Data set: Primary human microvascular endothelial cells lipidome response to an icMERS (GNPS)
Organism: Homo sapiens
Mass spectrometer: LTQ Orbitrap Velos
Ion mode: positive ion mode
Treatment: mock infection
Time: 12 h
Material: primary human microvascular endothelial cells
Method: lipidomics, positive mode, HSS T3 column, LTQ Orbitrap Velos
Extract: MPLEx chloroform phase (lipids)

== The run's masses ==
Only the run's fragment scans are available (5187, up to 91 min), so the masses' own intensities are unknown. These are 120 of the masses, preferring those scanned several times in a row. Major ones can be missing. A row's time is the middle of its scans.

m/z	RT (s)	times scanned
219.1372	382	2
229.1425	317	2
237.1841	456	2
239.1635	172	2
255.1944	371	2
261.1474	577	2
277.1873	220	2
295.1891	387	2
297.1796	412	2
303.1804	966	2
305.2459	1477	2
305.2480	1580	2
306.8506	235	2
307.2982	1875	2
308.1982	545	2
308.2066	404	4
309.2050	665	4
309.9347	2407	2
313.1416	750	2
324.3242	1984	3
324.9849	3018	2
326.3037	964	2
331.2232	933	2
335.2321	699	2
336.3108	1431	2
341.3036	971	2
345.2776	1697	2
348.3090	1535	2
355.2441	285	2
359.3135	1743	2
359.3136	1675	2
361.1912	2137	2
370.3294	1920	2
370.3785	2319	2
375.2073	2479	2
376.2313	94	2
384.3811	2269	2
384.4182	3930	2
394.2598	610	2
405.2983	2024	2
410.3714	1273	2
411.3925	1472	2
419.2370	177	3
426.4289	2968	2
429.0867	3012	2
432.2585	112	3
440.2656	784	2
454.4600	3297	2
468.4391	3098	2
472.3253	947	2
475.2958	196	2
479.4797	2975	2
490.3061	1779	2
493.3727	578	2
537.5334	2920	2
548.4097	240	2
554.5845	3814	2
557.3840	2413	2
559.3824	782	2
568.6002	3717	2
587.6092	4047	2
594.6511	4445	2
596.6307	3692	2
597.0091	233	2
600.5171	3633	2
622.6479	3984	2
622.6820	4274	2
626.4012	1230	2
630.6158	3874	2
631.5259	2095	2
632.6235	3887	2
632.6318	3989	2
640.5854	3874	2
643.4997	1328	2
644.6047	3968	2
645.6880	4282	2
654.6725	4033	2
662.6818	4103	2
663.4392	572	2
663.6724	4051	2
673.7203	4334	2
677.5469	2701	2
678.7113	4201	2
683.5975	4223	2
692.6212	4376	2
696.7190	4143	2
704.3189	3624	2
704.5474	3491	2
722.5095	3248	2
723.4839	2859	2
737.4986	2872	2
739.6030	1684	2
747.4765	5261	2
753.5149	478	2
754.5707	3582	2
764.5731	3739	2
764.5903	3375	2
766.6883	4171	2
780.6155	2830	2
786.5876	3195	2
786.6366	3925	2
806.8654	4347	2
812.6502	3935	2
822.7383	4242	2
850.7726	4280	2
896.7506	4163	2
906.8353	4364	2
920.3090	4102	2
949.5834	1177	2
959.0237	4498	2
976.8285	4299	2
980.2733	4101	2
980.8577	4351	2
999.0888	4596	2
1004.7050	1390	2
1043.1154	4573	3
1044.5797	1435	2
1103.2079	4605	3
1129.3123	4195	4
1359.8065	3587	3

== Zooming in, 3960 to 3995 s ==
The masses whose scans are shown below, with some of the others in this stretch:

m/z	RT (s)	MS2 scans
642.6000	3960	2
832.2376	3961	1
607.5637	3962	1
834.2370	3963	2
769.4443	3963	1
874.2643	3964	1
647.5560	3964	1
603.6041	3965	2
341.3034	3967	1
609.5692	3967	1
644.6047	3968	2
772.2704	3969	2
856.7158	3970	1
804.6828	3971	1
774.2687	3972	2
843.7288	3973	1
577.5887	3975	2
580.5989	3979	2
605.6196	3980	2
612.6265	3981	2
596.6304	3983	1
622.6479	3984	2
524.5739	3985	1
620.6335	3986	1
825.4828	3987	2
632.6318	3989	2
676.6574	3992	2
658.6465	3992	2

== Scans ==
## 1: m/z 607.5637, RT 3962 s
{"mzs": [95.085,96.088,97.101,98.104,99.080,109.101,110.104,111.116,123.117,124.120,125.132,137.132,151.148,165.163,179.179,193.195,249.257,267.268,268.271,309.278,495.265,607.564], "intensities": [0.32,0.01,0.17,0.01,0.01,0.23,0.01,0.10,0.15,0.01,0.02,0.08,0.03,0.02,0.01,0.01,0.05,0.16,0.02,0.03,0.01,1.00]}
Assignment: Composition C39H75O4+; not identified further. (p = 1.00). Class: Glycerolipids.
Annotated peaks:
95.085 C7H11+
97.101 C7H13+
109.101 C8H13+
111.116 C8H15+
123.117 C9H15+
125.132 C9H17+
137.132 C10H17+
151.148 C11H19+
165.163 C12H21+
249.257 C18H33+
267.268 C18H35O+
309.278 C20H37O2+
607.564 precursor

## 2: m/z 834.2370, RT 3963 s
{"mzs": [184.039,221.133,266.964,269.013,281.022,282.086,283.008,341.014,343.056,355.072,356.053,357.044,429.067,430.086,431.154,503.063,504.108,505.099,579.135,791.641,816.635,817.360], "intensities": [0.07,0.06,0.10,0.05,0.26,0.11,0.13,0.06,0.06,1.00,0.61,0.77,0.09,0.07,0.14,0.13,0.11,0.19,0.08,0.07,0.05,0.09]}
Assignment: Likely siloxane background ion. This scan alone may not settle the call. (p = 0.93)

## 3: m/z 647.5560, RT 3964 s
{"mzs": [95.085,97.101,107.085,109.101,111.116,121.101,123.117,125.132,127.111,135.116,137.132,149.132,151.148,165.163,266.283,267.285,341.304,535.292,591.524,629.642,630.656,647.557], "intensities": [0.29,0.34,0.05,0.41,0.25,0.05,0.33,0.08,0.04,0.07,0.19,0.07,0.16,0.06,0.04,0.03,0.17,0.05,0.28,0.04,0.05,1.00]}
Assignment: Ion formula probably C39H76NaO5+.
Annotated peaks:
95.085 C7H11+
97.101 C7H13+
107.085 C8H11+
109.101 C8H13+
111.116 C8H15+
121.101 C9H13+
123.117 C9H15+
125.132 C9H17+
127.111 C8H15O+
135.116 C10H15+
137.132 C10H17+
149.132 C11H17+
151.148 C11H19+
165.163 C12H21+
341.304 C21H41O3+
647.557 precursor

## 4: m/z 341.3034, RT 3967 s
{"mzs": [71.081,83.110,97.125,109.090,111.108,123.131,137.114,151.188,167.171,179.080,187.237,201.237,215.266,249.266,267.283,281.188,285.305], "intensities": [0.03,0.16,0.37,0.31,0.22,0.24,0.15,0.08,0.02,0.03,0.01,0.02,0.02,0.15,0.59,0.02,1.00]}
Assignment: Ion formula probably C21H41O3+. This scan alone may not settle the call.

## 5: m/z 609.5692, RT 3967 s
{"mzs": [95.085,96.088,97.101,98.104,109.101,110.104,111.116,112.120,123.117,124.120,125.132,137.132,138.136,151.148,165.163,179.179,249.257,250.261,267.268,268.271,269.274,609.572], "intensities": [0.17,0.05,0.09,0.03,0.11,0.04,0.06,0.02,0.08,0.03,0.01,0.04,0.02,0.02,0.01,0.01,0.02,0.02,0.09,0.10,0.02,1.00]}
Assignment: Low-mass fragments fit 165.163 C12H21+, 151.148 C11H19+, 137.132 C10H17+, 125.132 C9H17+, 123.117 C9H15+, 111.116 C8H15+, 109.101 C8H13+, 97.101 C7H13+, 95.085 C7H11+. Formula: undetermined. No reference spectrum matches.

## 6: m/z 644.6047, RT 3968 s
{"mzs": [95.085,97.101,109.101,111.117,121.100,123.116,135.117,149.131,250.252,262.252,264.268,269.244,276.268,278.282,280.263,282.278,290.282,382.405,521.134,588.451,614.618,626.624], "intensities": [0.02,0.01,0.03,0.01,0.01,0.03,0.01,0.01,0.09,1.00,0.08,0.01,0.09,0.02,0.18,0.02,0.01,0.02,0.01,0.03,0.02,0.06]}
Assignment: Candidate ion formulas, none certain: C41H78N3O2+ 0.19. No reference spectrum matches.

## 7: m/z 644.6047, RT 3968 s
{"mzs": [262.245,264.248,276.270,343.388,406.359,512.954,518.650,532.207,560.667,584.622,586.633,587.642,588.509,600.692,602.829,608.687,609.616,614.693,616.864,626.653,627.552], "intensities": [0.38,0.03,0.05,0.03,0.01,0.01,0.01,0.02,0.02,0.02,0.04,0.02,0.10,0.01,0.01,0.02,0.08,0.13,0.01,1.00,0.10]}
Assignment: Likely inorganic or metal-containing ion. (p = 0.65)

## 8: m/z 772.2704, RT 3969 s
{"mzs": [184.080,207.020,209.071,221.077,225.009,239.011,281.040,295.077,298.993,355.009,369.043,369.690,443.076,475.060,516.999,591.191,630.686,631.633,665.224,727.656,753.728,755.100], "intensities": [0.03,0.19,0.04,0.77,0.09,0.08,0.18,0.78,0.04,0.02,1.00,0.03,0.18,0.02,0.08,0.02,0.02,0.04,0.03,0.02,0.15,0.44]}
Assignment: Likely siloxane background ion. This scan alone may not settle the call. (p = 0.93)

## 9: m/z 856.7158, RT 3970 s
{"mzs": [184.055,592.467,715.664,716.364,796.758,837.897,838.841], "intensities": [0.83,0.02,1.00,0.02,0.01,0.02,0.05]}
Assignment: Ion formula probably C50H99NO7P+. This scan alone may not settle the call.

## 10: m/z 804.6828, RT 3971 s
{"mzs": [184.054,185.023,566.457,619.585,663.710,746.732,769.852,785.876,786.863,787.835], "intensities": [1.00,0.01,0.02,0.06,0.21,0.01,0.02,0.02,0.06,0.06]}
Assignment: Ion formula probably C46H95NO7P+. This scan alone may not settle the call.

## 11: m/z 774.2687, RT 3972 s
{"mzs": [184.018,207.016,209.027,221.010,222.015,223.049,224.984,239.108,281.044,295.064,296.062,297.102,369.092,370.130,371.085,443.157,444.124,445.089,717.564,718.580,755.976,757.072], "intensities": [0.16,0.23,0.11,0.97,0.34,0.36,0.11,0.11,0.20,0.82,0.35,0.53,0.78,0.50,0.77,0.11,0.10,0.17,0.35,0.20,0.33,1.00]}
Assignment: Likely siloxane background ion. This scan alone may not settle the call. (p = 0.93)

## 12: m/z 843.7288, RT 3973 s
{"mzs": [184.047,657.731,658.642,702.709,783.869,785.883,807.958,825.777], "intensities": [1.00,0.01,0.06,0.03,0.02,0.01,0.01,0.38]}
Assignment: Ion formula probably C49H100N2O6P+. This scan alone may not settle the call.

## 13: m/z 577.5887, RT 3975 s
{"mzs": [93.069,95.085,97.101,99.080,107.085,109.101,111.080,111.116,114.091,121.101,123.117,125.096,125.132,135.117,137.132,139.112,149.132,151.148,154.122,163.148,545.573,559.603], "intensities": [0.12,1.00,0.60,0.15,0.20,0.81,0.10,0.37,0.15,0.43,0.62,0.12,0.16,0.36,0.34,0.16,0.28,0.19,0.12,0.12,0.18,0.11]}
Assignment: Ion C39H77O2+, likely [M+H]+ of C39H76O2; structure open. (p = 0.77).
Annotated peaks:
93.069 C7H9+
95.085 C7H11+
97.101 C7H13+
99.080 C6H11O+
107.085 C8H11+
109.101 C8H13+
111.080 C7H11O+
111.116 C8H15+
121.101 C9H13+
123.117 C9H15+
125.096 C8H13O+
125.132 C9H17+
135.117 C10H15+
137.132 C10H17+
139.112 C9H15O+
149.132 C11H17+
151.148 C11H19+
163.148 C12H19+

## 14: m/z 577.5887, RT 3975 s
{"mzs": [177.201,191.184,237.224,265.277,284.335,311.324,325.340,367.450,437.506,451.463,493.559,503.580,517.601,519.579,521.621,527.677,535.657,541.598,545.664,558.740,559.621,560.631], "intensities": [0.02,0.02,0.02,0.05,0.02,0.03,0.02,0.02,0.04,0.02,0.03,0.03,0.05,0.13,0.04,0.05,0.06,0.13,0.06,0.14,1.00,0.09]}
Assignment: Ion formula probably C39H77O2+. This scan alone may not settle the call.

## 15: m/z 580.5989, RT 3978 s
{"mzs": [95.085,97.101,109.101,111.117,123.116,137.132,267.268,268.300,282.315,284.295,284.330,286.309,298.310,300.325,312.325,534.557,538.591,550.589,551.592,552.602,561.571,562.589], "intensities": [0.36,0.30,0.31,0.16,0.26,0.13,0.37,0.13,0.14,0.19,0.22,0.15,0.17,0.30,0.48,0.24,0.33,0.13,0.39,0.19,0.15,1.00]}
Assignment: Ion C38H78NO2+, likely [M+H]+ of C38H77NO2; structure open. (p = 0.87).
Annotated peaks:
95.085 C7H11+
97.101 C7H13+
109.101 C8H13+
111.117 C8H15+
123.116 C9H15+
137.132 C10H17+
267.268 C18H35O+
268.300 C18H38N+
282.315 C19H40N+
284.295 C18H38NO+
284.330 C19H42N+
286.309 C18H40NO+
298.310 C19H40NO+
300.325 C19H42NO+
312.325 C20H42NO+
534.557 C36H72NO+
538.591 C36H76NO+
550.589 C37H76NO+
562.589 C38H76NO+

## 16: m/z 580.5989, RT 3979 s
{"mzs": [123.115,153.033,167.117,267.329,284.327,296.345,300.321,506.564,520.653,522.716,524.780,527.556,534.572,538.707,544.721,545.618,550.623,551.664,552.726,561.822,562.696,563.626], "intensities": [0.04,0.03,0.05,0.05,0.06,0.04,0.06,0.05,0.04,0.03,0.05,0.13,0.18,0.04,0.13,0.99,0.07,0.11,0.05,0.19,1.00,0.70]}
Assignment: Likely inorganic or metal-containing ion. (p = 0.65)

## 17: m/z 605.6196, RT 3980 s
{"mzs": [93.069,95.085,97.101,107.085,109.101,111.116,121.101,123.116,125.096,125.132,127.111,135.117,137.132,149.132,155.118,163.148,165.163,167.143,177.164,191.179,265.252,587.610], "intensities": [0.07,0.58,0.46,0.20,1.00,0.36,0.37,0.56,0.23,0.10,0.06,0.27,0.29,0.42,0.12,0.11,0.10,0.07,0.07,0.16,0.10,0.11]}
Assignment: Ion formula probably C41H81O2+. (p = 0.77).
Annotated peaks:
93.069 C7H9+
95.085 C7H11+
97.101 C7H13+
107.085 C8H11+
109.101 C8H13+
111.116 C8H15+
121.101 C9H13+
123.116 C9H15+
125.096 C8H13O+
125.132 C9H17+
127.111 C8H15O+
135.117 C10H15+
137.132 C10H17+
149.132 C11H17+
163.148 C12H19+
165.163 C12H21+
167.143 C11H19O+
177.164 C13H21+
191.179 C14H23+
265.252 C18H33O+
587.610 C41H79O+

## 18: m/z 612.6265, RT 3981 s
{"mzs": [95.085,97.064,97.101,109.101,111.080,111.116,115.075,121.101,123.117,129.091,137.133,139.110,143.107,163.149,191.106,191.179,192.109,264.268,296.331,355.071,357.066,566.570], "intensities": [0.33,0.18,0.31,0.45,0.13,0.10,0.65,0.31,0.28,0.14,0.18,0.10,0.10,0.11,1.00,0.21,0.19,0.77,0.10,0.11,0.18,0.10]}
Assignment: Candidate ion formulas, none certain: C39H82NO3+ 0.57. If C39H82NO3+: assigned product ions: 296.331 C20H42N+, 264.268 C18H34N+, 191.179 C14H23+, 137.133 C10H17+, 129.091 C7H13O2+, 123.117 C9H15+, 121.101 C9H13+, 115.075 C6H11O2+, 111.116 C8H15+, 111.080 C7H11O+, 109.101 C8H13+, 97.101 C7H13+, 97.064 C6H9O+, 95.085 C7H11+. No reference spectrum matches.

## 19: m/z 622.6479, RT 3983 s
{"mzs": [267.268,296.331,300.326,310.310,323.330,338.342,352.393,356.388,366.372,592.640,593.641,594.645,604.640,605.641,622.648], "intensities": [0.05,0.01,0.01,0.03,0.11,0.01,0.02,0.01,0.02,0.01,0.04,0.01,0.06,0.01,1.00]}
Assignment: Ion formula probably C41H84NO2+. (p = 0.86).
Annotated peaks:
267.268 C18H35O+
296.331 C20H42N+
300.326 C19H42NO+
310.310 C20H40NO+
323.330 C22H43O+
338.342 C22H44NO+
352.393 C24H50N+
356.388 C23H50NO+
366.372 C24H48NO+
604.640 C41H82NO+
622.648 precursor

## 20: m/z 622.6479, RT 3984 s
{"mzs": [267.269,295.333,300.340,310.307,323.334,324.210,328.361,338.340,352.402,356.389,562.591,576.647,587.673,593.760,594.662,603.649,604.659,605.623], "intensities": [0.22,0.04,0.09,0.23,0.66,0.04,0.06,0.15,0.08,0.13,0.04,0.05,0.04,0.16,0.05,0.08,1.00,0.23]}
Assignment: Ion formula probably C41H84NO2+.

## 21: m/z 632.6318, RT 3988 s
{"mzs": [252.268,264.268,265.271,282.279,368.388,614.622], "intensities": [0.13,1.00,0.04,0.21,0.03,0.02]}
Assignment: Level 3: Cer 18:1;O2/24:0 | C42H83NO3 | [M+H-H2O]+. Double-bond positions are not determined.
Annotated peaks:
252.268 C17H34N+
264.268 C18H34N+
282.279 C18H36NO+

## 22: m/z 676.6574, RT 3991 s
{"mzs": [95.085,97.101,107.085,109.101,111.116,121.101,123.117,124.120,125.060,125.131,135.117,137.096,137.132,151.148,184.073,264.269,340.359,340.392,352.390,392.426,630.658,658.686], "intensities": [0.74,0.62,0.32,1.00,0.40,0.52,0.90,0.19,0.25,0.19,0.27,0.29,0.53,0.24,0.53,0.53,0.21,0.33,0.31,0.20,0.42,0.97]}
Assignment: Low-mass fragments fit 151.148 C11H19+, 137.132 C10H17+, 137.096 C9H13O+, 135.117 C10H15+, 125.060 C7H9O2+, 123.117 C9H15+, 121.101 C9H13+, 111.116 C8H15+, 109.101 C8H13+, 107.085 C8H11+, 97.101 C7H13+, 95.085 C7H11+. Formula: undetermined. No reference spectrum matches.

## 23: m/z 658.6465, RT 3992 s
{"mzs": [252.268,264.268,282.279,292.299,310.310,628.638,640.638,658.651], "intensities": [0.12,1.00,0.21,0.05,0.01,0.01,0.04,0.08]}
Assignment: Level 3: Cer 18:1;O2/26:1 | C44H85NO3 | [M+H-H2O]+. Double-bond positions are not determined.
Annotated peaks:
252.268 C17H34N+
264.268 C18H34N+
282.279 C18H36NO+
292.299 C20H38N+
658.651 precursor

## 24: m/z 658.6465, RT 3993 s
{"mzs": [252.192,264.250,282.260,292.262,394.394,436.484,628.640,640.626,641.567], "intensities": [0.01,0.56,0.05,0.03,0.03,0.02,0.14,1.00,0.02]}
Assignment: Likely inorganic or metal-containing ion. (p = 0.80)

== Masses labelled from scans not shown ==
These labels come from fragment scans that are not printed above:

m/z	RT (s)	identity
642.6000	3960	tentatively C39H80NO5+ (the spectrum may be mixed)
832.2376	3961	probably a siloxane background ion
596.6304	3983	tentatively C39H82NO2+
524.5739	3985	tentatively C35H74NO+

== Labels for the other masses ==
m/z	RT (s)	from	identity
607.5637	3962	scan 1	C39H75O4+
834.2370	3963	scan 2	probably a siloxane background ion
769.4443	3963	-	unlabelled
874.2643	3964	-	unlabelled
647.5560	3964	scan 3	tentatively C39H76NaO5+
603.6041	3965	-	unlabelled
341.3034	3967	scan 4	tentatively C21H41O3+
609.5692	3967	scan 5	unlabelled
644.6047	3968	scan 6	unlabelled
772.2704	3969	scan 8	probably a siloxane background ion
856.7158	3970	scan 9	tentatively C50H99NO7P+
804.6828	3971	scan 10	tentatively C46H95NO7P+
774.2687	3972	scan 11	probably a siloxane background ion
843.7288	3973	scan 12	tentatively C49H100N2O6P+
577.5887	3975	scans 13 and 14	probably C39H76O2 [M+H]+
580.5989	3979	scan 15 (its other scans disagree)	probably C38H77NO2 [M+H]+
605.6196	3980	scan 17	tentatively C41H81O2+
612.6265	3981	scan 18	unlabelled
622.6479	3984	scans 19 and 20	tentatively C41H84NO2+
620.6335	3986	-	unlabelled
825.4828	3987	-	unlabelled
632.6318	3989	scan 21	Cer 18:1;O2/24:0, C42H83NO3 [M+H-H2O]+
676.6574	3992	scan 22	unlabelled
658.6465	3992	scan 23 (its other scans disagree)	Cer 18:1;O2/26:1, C44H85NO3 [M+H-H2O]+